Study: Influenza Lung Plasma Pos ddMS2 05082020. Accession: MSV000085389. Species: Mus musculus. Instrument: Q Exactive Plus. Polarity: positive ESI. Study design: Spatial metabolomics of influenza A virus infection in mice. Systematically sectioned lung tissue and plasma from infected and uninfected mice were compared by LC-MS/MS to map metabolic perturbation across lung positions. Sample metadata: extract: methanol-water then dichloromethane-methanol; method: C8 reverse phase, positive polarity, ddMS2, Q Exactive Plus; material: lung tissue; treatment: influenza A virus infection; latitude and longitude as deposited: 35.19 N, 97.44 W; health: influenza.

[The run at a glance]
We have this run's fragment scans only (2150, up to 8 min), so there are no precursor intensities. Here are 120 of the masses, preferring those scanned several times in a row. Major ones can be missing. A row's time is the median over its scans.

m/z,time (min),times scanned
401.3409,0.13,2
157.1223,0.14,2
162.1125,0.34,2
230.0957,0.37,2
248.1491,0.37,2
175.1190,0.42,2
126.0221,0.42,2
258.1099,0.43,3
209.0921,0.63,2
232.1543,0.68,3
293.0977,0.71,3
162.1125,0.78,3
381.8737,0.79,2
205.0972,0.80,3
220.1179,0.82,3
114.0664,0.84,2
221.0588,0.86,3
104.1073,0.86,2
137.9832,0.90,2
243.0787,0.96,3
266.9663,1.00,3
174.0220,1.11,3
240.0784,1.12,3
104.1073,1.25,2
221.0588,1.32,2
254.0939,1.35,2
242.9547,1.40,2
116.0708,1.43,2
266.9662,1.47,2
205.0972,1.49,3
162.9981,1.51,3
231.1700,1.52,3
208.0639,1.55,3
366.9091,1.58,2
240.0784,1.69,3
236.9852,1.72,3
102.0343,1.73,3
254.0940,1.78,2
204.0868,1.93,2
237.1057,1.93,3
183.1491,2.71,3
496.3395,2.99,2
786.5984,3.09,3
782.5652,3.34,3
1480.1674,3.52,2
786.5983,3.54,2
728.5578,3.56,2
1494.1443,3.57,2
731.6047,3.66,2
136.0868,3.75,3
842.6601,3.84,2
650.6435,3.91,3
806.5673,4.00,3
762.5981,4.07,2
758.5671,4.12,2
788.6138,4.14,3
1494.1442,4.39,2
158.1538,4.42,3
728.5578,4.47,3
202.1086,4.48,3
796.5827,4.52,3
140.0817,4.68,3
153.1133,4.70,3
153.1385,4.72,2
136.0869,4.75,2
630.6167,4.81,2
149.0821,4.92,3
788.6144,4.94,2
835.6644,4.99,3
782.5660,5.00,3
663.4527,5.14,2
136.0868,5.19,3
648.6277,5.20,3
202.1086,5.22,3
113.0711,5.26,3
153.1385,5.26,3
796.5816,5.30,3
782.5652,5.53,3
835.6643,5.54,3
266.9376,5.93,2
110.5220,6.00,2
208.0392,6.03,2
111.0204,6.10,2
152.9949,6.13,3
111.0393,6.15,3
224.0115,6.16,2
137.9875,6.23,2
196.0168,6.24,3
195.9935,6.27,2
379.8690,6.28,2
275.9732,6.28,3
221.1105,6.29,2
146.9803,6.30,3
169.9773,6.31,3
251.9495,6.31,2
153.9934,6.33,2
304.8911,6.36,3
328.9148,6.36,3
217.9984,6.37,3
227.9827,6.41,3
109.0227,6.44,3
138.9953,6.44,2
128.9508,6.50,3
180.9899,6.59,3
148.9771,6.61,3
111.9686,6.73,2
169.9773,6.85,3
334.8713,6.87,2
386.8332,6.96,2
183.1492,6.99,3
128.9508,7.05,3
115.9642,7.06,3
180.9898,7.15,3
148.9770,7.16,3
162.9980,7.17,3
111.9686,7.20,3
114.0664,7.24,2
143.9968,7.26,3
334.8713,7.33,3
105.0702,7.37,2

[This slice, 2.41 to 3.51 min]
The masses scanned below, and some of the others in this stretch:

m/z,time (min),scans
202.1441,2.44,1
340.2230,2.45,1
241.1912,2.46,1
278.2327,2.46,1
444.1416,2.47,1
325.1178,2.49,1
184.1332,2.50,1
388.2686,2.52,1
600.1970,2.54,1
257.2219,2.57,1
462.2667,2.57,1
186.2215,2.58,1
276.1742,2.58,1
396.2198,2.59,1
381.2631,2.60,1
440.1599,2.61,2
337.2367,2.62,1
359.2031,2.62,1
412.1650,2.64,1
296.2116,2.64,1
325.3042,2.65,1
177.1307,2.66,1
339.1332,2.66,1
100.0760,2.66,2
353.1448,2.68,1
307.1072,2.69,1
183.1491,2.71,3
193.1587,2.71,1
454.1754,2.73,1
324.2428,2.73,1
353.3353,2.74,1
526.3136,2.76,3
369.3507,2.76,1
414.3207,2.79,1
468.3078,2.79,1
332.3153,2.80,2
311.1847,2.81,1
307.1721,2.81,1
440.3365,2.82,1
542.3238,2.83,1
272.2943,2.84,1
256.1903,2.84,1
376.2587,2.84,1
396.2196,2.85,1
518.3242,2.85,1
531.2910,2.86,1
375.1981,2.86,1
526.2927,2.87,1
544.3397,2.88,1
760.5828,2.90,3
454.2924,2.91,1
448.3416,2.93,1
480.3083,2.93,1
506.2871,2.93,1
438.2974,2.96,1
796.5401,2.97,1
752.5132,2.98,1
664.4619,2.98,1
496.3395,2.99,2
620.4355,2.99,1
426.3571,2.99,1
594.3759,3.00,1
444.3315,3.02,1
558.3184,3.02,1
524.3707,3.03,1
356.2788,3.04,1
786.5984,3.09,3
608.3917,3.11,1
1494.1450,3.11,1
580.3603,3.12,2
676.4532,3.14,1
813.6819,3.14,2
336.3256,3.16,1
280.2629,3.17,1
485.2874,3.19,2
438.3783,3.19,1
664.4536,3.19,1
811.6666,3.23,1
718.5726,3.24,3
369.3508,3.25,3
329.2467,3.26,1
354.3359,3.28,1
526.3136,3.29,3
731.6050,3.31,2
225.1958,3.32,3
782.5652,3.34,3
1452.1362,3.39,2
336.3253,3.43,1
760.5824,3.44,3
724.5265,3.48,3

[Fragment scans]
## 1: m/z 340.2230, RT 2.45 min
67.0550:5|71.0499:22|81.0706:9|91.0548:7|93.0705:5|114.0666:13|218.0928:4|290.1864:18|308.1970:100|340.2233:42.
Tentative formulas, best first: C17H30N3O4+, score 0.68. If right, neutral C17H29N3O4, [M+H]+. If C17H30N3O4+: peaks explained: 308.1970 C16H26N3O3+, 290.1864 C16H24N3O2+, 114.0666 C4H8N3O+, 93.0705 C7H9+, 91.0548 C7H7+, 81.0706 C6H9+, 71.0499 C4H7O+, 67.0550 C5H7+.

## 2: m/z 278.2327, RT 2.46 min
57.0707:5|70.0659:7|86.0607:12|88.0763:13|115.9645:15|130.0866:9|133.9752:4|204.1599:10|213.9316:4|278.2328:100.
Likely formula C14H31NO4 ([M+H]+, ion C14H32NO4+). (p = 0.94).
Ranked candidates for C14H31NO4 [M+H]+: 1-butoxy-3-[(3-butoxy-2-hydroxypropyl)amino]propan-2-ol, CCCCOCC(O)CNCC(O)COCCCC, p=44%; other, p=56%
Peak formulas, by exact mass: 57.0707: C4H9+; 70.0659: C4H8N+; 86.0607: C4H8NO+; 88.0763: C4H10NO+; 130.0866: C6H12NO2+; 204.1599: C10H22NO3+ (loss of C4H10O); 278.2328: C14H32NO4+ precursor

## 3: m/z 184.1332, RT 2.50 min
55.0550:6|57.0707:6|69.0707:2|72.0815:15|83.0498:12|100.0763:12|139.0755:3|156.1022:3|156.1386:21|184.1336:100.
The ion is C10H18NO2+. (p = 0.99).
Peak formulas, by exact mass: 55.0550: C4H7+; 57.0707: C4H9+; 69.0707: C5H9+; 72.0815: C4H10N+; 83.0498: C5H7O+; 100.0763: C5H10NO+ (loss of C5H8O); 139.0755: C8H11O2+ (loss of C2H7N); 156.1022: C8H14NO2+ (loss of C2H4); 156.1386: C9H18NO+ (loss of CO); 184.1336: C10H18NO2+ precursor

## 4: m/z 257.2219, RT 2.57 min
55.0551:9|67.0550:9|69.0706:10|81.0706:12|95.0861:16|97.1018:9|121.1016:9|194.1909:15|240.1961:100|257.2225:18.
Likely formula C14H28N2O2 ([M+H]+, ion C14H29N2O2+). (p = 0.75). Likely class: Fatty Acyls.
Ranked candidates: tetradecanediamide, NC(=O)CCCCCCCCCCCCC(N)=O as [M+H]+, p=47%; 13-cyanotridecanoic acid, N#CCCCCCCCCCCCCC(=O)O as [M+NH4]+, p=11%; other, p=42%
Peak formulas, by exact mass: 55.0551: C4H7+; 67.0550: C5H7+; 69.0706: C5H9+; 81.0706: C6H9+; 95.0861: C7H11+; 97.1018: C7H13+; 121.1016: C9H13+; 194.1909: C13H24N+ (loss of CH5NO2); 240.1961: C14H26NO2+ (loss of NH3); 257.2225: C14H29N2O2+ precursor

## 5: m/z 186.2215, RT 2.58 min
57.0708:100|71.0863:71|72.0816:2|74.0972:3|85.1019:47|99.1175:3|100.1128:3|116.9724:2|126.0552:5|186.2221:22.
The ion is C12H28N+. (p = 1.00). Likely class: Organonitrogen compounds.
Peak formulas, by exact mass: 57.0708: C4H9+; 71.0863: C5H11+; 85.1019: C6H13+; 186.2221: C12H28N+ precursor

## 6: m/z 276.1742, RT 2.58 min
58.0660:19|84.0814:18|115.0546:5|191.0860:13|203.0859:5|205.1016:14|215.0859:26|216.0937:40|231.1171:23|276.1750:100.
Putatively cyclobenzaprine (C20H21N, [M+H]+): CN(C)CCC=C1c2ccccc2C=Cc2ccccc21. Belongs to Benzenoids > Dibenzocycloheptenes.
Peak formulas, by exact mass: 58.0660: C3H8N+ dimethyliminium; 84.0814: C5H10N+; 115.0546: C9H7+; 191.0860: C15H11+ (loss of C5H11N); 203.0859: C16H11+ (loss of C4H11N); 205.1016: C16H13+ (loss of C4H9N); 216.0937: C17H12+•; 231.1171: C18H15+ (loss of C2H7N); 276.1750: C20H22N+ precursor

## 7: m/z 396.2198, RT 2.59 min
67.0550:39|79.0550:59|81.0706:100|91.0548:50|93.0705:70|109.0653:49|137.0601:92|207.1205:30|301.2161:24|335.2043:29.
Ion formula probably C21H34NO4S+. (p = 0.78).
Peak formulas, by exact mass: 67.0550: C5H7+; 79.0550: C6H7+; 81.0706: C6H9+; 91.0548: C7H7+; 93.0705: C7H9+; 109.0653: C7H9O+; 137.0601: C8H9O2+; 207.1205: C13H19S+; 335.2043: C20H31O2S+ (loss of CH3NO2)

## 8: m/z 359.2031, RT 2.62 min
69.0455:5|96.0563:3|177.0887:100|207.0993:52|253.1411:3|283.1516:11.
The ion is C14H27N6O5+. (p = 0.97). Likely class: Organonitrogen compounds.
Peak formulas, by exact mass: 69.0455: C3H5N2+; 207.0993: C7H15N2O5+; 283.1516: C11H19N6O3+ (loss of C3H8O2)

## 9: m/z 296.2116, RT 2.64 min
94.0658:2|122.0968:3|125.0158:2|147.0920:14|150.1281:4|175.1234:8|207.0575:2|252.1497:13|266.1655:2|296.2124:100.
Likely formula C19H25N3 ([M+H]+, ion C19H26N3+). (p = 0.99).
Ranked candidates for C19H25N3 [M+H]+: CCNc1ccc(C(=N)c2ccc(N(CC)CC)cc2)cc1 (in silico), p=17%; CCN(CC)c1ccc(C(=N)c2ccc(N(C)C)cc2)cc1, p=11%; other, p=72%
Peak formulas, by exact mass: 94.0658: C6H8N+; 122.0968: C8H12N+; 147.0920: C9H11N2+; 150.1281: C10H16N+; 175.1234: C11H15N2+; 252.1497: C16H18N3+ (loss of C3H8); 266.1655: C17H20N3+ (loss of C2H6); 296.2124: C19H26N3+ precursor

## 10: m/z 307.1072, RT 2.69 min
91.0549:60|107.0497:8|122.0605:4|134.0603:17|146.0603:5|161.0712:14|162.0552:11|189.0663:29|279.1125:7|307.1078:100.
The ion is best explained as C18H15N2O3+.
Peak formulas, by exact mass: 91.0549: C7H7+; 107.0497: C7H7O+; 122.0605: C7H8NO+; 134.0603: C8H8NO+; 146.0603: C9H8NO+; 161.0712: C9H9N2O+; 162.0552: C9H8NO2+; 189.0663: C10H9N2O2+; 307.1078: C18H15N2O3+ precursor

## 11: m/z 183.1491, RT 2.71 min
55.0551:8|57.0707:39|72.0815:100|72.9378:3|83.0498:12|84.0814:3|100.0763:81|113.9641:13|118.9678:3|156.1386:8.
The ion is C10H19N2O+. (p = 1.00).
Peak formulas, by exact mass: 55.0551: C4H7+; 57.0707: C4H9+; 72.0815: C4H10N+; 83.0498: C5H7O+; 100.0763: C5H10NO+ (loss of C5H9N); 156.1386: C9H18NO+ (loss of HCN)

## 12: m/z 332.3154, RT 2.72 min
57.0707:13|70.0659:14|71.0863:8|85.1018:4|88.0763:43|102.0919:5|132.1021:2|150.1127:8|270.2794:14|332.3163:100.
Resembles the [M+H]+ spectrum of 2,2'-(Tetradecylimino)diethanol (CCCCCCCCCCCCCCN(CCO)CCO, m/z 302.3054); the precursor differs by +CH2O. 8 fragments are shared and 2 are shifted. Likely C19H41NO3, observed as [M+H]+. Treat the relationship as a lead only.
Peak formulas, by exact mass: 57.0707: C4H9+; 70.0659: C4H8N+; 71.0863: C5H11+; 85.1018: C6H13+; 88.0763: C4H10NO+; 102.0919: C5H12NO+; 132.1021: C6H14NO2+; 270.2794: C17H36NO+ (loss of C2H6O2); 332.3163: C19H42NO3+ precursor

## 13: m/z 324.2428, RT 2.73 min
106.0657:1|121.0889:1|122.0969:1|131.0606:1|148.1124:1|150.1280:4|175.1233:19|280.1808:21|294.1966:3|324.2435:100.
The ion is C21H30N3+. (p = 0.91). Likely class: Benzene and substituted derivatives.
Peak formulas, by exact mass: 122.0969: C8H12N+; 150.1280: C10H16N+; 175.1233: C11H15N2+; 280.1808: C18H22N3+ (loss of C3H8); 294.1966: C19H24N3+ (loss of C2H6); 324.2435: C21H30N3+ precursor

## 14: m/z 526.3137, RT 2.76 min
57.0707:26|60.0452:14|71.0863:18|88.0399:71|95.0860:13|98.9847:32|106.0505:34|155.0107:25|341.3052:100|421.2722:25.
[M+H]+ of LPS 18:0, C24H48NO9P. (p = 0.95).
Peak formulas, by exact mass: 57.0707: C4H9+; 60.0452: C2H6NO+; 71.0863: C5H11+; 88.0399: C3H6NO2+; 95.0860: C7H11+; 98.9847: H4O4P+; 106.0505: C3H8NO3+; 155.0107: C3H8O5P+; 341.3052: C21H41O3+; 421.2722: C21H42O6P+

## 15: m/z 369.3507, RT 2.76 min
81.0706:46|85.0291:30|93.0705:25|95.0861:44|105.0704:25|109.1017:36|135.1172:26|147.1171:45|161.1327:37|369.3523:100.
The ion is C27H45+. (p = 1.00). Likely class: Steroids and steroid derivatives.
Peak formulas, by exact mass: 81.0706: C6H9+; 93.0705: C7H9+; 95.0861: C7H11+; 105.0704: C8H9+; 109.1017: C8H13+; 135.1172: C10H15+; 147.1171: C11H15+; 161.1327: C12H17+; 369.3523: C27H45+ precursor

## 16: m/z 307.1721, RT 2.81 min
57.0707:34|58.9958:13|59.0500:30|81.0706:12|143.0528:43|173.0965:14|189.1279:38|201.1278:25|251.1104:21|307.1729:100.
Level 4: C18H27O2S+.
Peak formulas, by exact mass: 57.0707: C4H9+; 58.9958: C2H3S+; 59.0500: C3H7O+; 81.0706: C6H9+; 143.0528: C7H11OS+; 173.0965: C12H13O+; 189.1279: C13H17O+; 201.1278: C14H17O+; 251.1104: C14H19O2S+ (loss of C4H8); 307.1729: C18H27O2S+ precursor

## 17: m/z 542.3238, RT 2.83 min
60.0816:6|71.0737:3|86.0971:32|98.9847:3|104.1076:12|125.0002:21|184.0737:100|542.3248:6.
The ion is C26H50NNaO7P+. Another ion of the same compound would help confirm this. (p = 0.95).
Peak formulas, by exact mass: 60.0816: C3H10N+; 86.0971: C5H12N+; 104.1076: C5H14NO+; 542.3248: C26H50NNaO7P+ precursor

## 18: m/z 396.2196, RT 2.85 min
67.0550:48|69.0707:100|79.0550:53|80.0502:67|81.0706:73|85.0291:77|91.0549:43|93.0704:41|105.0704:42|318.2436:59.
The ion is best explained as C21H34NO4S+.
Peak formulas, by exact mass: 67.0550: C5H7+; 69.0707: C5H9+; 79.0550: C6H7+; 80.0502: C5H6N+; 81.0706: C6H9+; 85.0291: C4H5O2+; 91.0549: C7H7+; 93.0704: C7H9+; 105.0704: C8H9+; 318.2436: C20H32NO2+ (loss of CH2O2S)

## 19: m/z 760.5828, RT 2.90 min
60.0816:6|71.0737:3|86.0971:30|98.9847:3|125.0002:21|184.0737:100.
Level 3: PC 34:1 | C42H82NO8P | [M+H]+.
Peak formulas, by exact mass: 60.0816: C3H10N+; 86.0971: C5H12N+; 125.0002: C2H6O4P+; 184.0737: C5H15NO4P+

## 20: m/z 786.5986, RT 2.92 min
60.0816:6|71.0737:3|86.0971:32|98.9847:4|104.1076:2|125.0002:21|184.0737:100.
Level 3: PC 36:2 | C44H84NO8P | [M+H]+. Only the total of carbons and double bonds is known.
Peak formulas, by exact mass: 60.0816: C3H10N+; 86.0971: C5H12N+; 125.0002: C2H6O4P+; 184.0737: C5H15NO4P+

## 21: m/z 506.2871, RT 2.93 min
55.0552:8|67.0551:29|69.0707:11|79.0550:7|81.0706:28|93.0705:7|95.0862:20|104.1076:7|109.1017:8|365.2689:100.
Ion formula probably C24H45NO8P+. (p = 0.90). Likely class: Glycerophospholipids.
Peak formulas, by exact mass: 55.0552: C4H7+; 67.0551: C5H7+; 69.0707: C5H9+; 79.0550: C6H7+; 81.0706: C6H9+; 93.0705: C7H9+; 95.0862: C7H11+; 104.1076: C5H14NO+; 109.1017: C8H13+; 365.2689: C22H37O4+

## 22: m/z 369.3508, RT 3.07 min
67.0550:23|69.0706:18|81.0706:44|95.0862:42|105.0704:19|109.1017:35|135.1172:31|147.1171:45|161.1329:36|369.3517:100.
The ion is C27H45+. (p = 1.00). Likely class: Steroids and steroid derivatives.
Peak formulas, by exact mass: 67.0550: C5H7+; 69.0706: C5H9+; 81.0706: C6H9+; 95.0862: C7H11+; 105.0704: C8H9+; 109.1017: C8H13+; 135.1172: C10H15+; 147.1171: C11H15+; 161.1329: C12H17+; 369.3517: C27H45+ precursor

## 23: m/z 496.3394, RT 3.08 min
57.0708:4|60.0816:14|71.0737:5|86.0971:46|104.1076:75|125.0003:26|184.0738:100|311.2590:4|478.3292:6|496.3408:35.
Fragments are those of a lysophosphatidylcholine. Mass fits LPC 16:0, C24H50NO7P, as [M+H]+. Branching and the place of the chain on the backbone are not determined.
Peak formulas, by exact mass: 57.0708: C4H9+; 60.0816: C3H10N+; 86.0971: C5H12N+; 104.1076: C5H14NO+; 125.0003: C2H6O4P+; 184.0738: C5H15NO4P+; 311.2590: C19H35O3+; 496.3408: C24H51NO7P+ precursor

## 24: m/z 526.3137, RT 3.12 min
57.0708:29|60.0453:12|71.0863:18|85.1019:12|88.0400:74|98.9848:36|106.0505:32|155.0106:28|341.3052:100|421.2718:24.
[M+H]+ of LPS 18:0, C24H48NO9P. (p = 0.95).
Peak formulas, by exact mass: 57.0708: C4H9+; 60.0453: C2H6NO+; 71.0863: C5H11+; 85.1019: C6H13+; 88.0400: C3H6NO2+; 98.9848: H4O4P+; 106.0505: C3H8NO3+; 155.0106: C3H8O5P+; 341.3052: C21H41O3+; 421.2718: C21H42O6P+

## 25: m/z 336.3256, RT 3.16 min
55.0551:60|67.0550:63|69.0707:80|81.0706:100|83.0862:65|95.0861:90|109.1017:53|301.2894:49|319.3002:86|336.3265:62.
Likely formula C22H41NO ([M+H]+, ion C22H42NO+). (p = 0.92).
Peak formulas, by exact mass: 55.0551: C4H7+; 67.0550: C5H7+; 69.0707: C5H9+; 81.0706: C6H9+; 83.0862: C6H11+; 95.0861: C7H11+; 109.1017: C8H13+; 301.2894: C22H37+ (loss of H2O + NH3); 319.3002: C22H39O+ (loss of NH3); 336.3265: C22H42NO+ precursor

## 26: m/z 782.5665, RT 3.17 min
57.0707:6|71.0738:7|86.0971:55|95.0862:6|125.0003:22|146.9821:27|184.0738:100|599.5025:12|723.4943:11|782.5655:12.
The ion is C42H82NNaO8P+. (p = 0.95). Likely class: Glycerophospholipids.
Peak formulas, by exact mass: 57.0707: C4H9+; 86.0971: C5H12N+; 95.0862: C7H11+; 146.9821: C2H5NaO4P+; 599.5025: C37H68NaO4+; 723.4943: C39H73NaO8P+ (loss of C3H9N); 782.5655: C42H82NNaO8P+ precursor

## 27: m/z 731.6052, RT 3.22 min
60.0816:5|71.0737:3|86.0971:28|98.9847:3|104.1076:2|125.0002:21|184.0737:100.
[M+H]+ of SM 36:1;O2, C41H83N2O6P (rule-based lipid annotation). Only the total of carbons and double bonds is known.
Peak formulas, by exact mass: 60.0816: C3H10N+; 86.0971: C5H12N+; 125.0002: C2H6O4P+; 184.0737: C5H15NO4P+

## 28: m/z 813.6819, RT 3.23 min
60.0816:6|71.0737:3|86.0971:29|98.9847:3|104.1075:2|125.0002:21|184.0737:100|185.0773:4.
[M+H]+ of SM 42:2;O2, C47H93N2O6P (rule-based lipid annotation). Only the total of carbons and double bonds is known.
Peak formulas, by exact mass: 60.0816: C3H10N+; 86.0971: C5H12N+; 125.0002: C2H6O4P+; 184.0737: C5H15NO4P+

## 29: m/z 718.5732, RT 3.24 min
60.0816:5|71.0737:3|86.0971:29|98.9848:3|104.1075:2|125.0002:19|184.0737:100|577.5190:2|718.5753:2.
ether phosphatidylcholine; PC O-32:1; C40H80NO7P; [M+H]+. Sum composition; the individual chains are not resolved.
Peak formulas, by exact mass: 60.0816: C3H10N+; 86.0971: C5H12N+; 125.0002: C2H6O4P+; 184.0737: C5H15NO4P+; 718.5753: C40H81NO7P+ precursor

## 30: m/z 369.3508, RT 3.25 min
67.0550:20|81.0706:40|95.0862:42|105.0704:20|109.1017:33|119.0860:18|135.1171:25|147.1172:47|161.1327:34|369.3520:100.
The ion is C27H45+. (p = 1.00). Likely class: Steroids and steroid derivatives.
Peak formulas, by exact mass: 67.0550: C5H7+; 81.0706: C6H9+; 95.0862: C7H11+; 105.0704: C8H9+; 109.1017: C8H13+; 119.0860: C9H11+; 135.1171: C10H15+; 147.1172: C11H15+; 161.1327: C12H17+; 369.3520: C27H45+ precursor

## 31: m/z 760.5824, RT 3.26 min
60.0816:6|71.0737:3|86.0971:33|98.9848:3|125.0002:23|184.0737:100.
Lipid: PC 34:1 (C42H82NO8P, [M+H]+).
Peak formulas, by exact mass: 60.0816: C3H10N+; 86.0971: C5H12N+; 125.0002: C2H6O4P+; 184.0737: C5H15NO4P+

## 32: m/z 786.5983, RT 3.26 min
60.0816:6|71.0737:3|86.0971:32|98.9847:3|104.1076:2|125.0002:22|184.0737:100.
PC 36:2, C44H84NO8P, [M+H]+; phosphatidylcholine by its class-specific fragments. Only the total of carbons and double bonds is known.
Peak formulas, by exact mass: 60.0816: C3H10N+; 86.0971: C5H12N+; 125.0002: C2H6O4P+; 184.0737: C5H15NO4P+

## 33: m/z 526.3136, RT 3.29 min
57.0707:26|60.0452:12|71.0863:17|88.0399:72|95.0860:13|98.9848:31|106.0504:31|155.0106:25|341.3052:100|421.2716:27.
[M+H]+ of LPS 18:0, C24H48NO9P. (p = 0.95).
Peak formulas, by exact mass: 57.0707: C4H9+; 60.0452: C2H6NO+; 71.0863: C5H11+; 88.0399: C3H6NO2+; 95.0860: C7H11+; 98.9848: H4O4P+; 106.0504: C3H8NO3+; 155.0106: C3H8O5P+; 341.3052: C21H41O3+; 421.2716: C21H42O6P+

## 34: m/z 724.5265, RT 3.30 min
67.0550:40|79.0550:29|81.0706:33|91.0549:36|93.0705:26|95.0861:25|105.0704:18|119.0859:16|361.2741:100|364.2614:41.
[M+H]+ of PE O-36:5, C41H74NO7P. (p = 0.98).
Peak formulas, by exact mass: 67.0550: C5H7+; 79.0550: C6H7+; 81.0706: C6H9+; 91.0549: C7H7+; 93.0705: C7H9+; 95.0861: C7H11+; 105.0704: C8H9+; 119.0859: C9H11+; 361.2741: C23H37O3+; 364.2614: C18H39NO4P+

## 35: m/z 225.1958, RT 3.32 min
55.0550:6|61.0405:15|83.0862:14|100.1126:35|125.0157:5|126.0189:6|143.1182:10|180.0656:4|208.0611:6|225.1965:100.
[M+H]+ of C13H24N2O. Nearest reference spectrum Dicyclohexylurea, O=C(NC1CCCCC1)NC1CCCCC1; the fit is partial, so an isomer is as likely. Class: Organic acids and derivatives > Organic carbonic acids and derivatives.
Peak formulas, by exact mass: 55.0550: C4H7+; 83.0862: C6H11+; 100.1126: C6H14N+; 143.1182: C7H15N2O+ (loss of C6H10); 225.1965: C13H25N2O+ precursor

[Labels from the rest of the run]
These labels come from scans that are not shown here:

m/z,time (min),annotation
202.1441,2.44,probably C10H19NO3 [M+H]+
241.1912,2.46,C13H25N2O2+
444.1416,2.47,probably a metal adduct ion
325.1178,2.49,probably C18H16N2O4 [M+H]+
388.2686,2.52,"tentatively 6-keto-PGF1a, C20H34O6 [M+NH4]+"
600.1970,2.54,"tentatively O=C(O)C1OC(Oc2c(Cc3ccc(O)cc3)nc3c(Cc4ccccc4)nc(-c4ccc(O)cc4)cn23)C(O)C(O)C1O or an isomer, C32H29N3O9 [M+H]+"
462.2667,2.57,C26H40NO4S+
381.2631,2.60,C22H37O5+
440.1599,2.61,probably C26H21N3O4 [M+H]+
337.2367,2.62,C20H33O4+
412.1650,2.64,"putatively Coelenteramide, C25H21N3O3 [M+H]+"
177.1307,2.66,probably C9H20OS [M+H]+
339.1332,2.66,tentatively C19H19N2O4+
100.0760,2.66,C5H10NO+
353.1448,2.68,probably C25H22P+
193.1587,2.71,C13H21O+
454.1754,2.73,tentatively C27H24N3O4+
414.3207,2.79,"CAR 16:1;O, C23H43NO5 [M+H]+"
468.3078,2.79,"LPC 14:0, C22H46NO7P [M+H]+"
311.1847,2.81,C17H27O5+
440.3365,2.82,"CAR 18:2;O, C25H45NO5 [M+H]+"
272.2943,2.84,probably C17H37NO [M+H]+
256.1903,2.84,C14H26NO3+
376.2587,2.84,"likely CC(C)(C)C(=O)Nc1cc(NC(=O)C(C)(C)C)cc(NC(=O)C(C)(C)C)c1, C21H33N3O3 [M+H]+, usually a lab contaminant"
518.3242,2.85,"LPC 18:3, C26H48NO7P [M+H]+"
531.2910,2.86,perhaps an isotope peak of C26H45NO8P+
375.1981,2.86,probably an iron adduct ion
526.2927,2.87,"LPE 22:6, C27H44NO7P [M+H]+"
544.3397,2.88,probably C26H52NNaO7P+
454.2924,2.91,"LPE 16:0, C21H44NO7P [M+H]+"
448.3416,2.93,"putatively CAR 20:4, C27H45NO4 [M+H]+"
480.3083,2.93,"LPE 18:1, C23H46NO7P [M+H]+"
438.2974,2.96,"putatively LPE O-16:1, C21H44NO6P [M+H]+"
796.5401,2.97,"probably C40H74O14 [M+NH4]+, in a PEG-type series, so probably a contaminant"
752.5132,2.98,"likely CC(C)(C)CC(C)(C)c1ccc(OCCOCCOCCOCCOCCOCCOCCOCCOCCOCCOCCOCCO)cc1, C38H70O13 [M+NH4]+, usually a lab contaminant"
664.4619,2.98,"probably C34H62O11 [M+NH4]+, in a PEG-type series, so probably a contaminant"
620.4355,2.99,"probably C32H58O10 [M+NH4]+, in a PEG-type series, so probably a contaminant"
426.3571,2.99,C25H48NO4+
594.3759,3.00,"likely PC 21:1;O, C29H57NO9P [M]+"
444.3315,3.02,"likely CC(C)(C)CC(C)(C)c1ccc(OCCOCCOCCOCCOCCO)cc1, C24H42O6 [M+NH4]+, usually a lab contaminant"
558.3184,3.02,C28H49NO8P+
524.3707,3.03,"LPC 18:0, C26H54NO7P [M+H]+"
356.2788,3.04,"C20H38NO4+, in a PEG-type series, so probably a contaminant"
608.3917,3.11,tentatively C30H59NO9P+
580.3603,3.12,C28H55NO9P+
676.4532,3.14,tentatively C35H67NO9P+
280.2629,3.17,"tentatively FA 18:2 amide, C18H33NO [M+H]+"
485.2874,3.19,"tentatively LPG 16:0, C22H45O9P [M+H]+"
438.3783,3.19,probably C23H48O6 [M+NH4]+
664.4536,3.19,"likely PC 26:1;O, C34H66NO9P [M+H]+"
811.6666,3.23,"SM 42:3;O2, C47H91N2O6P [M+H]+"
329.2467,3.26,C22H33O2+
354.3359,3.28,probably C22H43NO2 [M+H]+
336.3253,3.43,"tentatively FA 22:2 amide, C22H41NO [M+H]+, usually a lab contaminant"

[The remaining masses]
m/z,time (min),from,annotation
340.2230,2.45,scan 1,unknown
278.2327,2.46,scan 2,probably C14H31NO4 [M+H]+
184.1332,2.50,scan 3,C10H18NO2+
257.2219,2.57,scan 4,probably C14H28N2O2 [M+H]+
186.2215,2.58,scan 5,C12H28N+
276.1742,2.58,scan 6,"putatively cyclobenzaprine, C20H21N [M+H]+"
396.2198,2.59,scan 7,tentatively C21H34NO4S+
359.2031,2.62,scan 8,C14H27N6O5+
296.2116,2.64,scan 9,probably C19H25N3 [M+H]+
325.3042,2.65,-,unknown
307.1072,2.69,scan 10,C18H15N2O3+
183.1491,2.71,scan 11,C10H19N2O+
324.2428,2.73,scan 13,C21H30N3+
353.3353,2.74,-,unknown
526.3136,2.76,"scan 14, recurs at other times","LPS 18:0, C24H48NO9P [M+H]+ (perhaps background, or a peak's tail)"
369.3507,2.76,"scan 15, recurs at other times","C27H45+ (perhaps background, or a peak's tail)"
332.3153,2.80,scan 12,probably C19H41NO3 [M+H]+
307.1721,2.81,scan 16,C18H27O2S+
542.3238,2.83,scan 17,probably C26H50NNaO7P+
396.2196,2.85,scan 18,C21H34NO4S+
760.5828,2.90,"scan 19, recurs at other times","PC 34:1, C42H82NO8P [M+H]+ (perhaps background, or a peak's tail)"
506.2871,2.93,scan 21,tentatively C24H45NO8P+
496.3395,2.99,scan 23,"LPC 16:0, C24H50NO7P [M+H]+"
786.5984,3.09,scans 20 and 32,"PC 36:2, C44H84NO8P [M+H]+"
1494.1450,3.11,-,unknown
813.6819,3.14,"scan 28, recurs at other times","SM 42:2;O2, C47H93N2O6P [M+H]+ (perhaps background, or a peak's tail)"
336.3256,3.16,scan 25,probably C22H41NO [M+H]+
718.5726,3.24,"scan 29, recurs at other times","PC O-32:1, C40H80NO7P [M+H]+ (perhaps background, or a peak's tail)"
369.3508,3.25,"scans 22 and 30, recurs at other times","C27H45+ (perhaps background, or a peak's tail)"
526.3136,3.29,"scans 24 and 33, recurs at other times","LPS 18:0, C24H48NO9P [M+H]+ (perhaps background, or a peak's tail)"
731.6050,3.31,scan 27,"SM 36:1;O2, C41H83N2O6P [M+H]+"
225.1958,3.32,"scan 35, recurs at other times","tentatively Dicyclohexylurea or an isomer, C13H24N2O [M+H]+, usually a lab contaminant (perhaps background, or a peak's tail)"
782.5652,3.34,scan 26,C42H82NNaO8P+
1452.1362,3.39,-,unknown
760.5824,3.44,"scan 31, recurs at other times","PC 34:1, C42H82NO8P [M+H]+ (perhaps background, or a peak's tail)"
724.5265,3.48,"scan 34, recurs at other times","PE O-36:5, C41H74NO7P [M+H]+ (perhaps background, or a peak's tail)"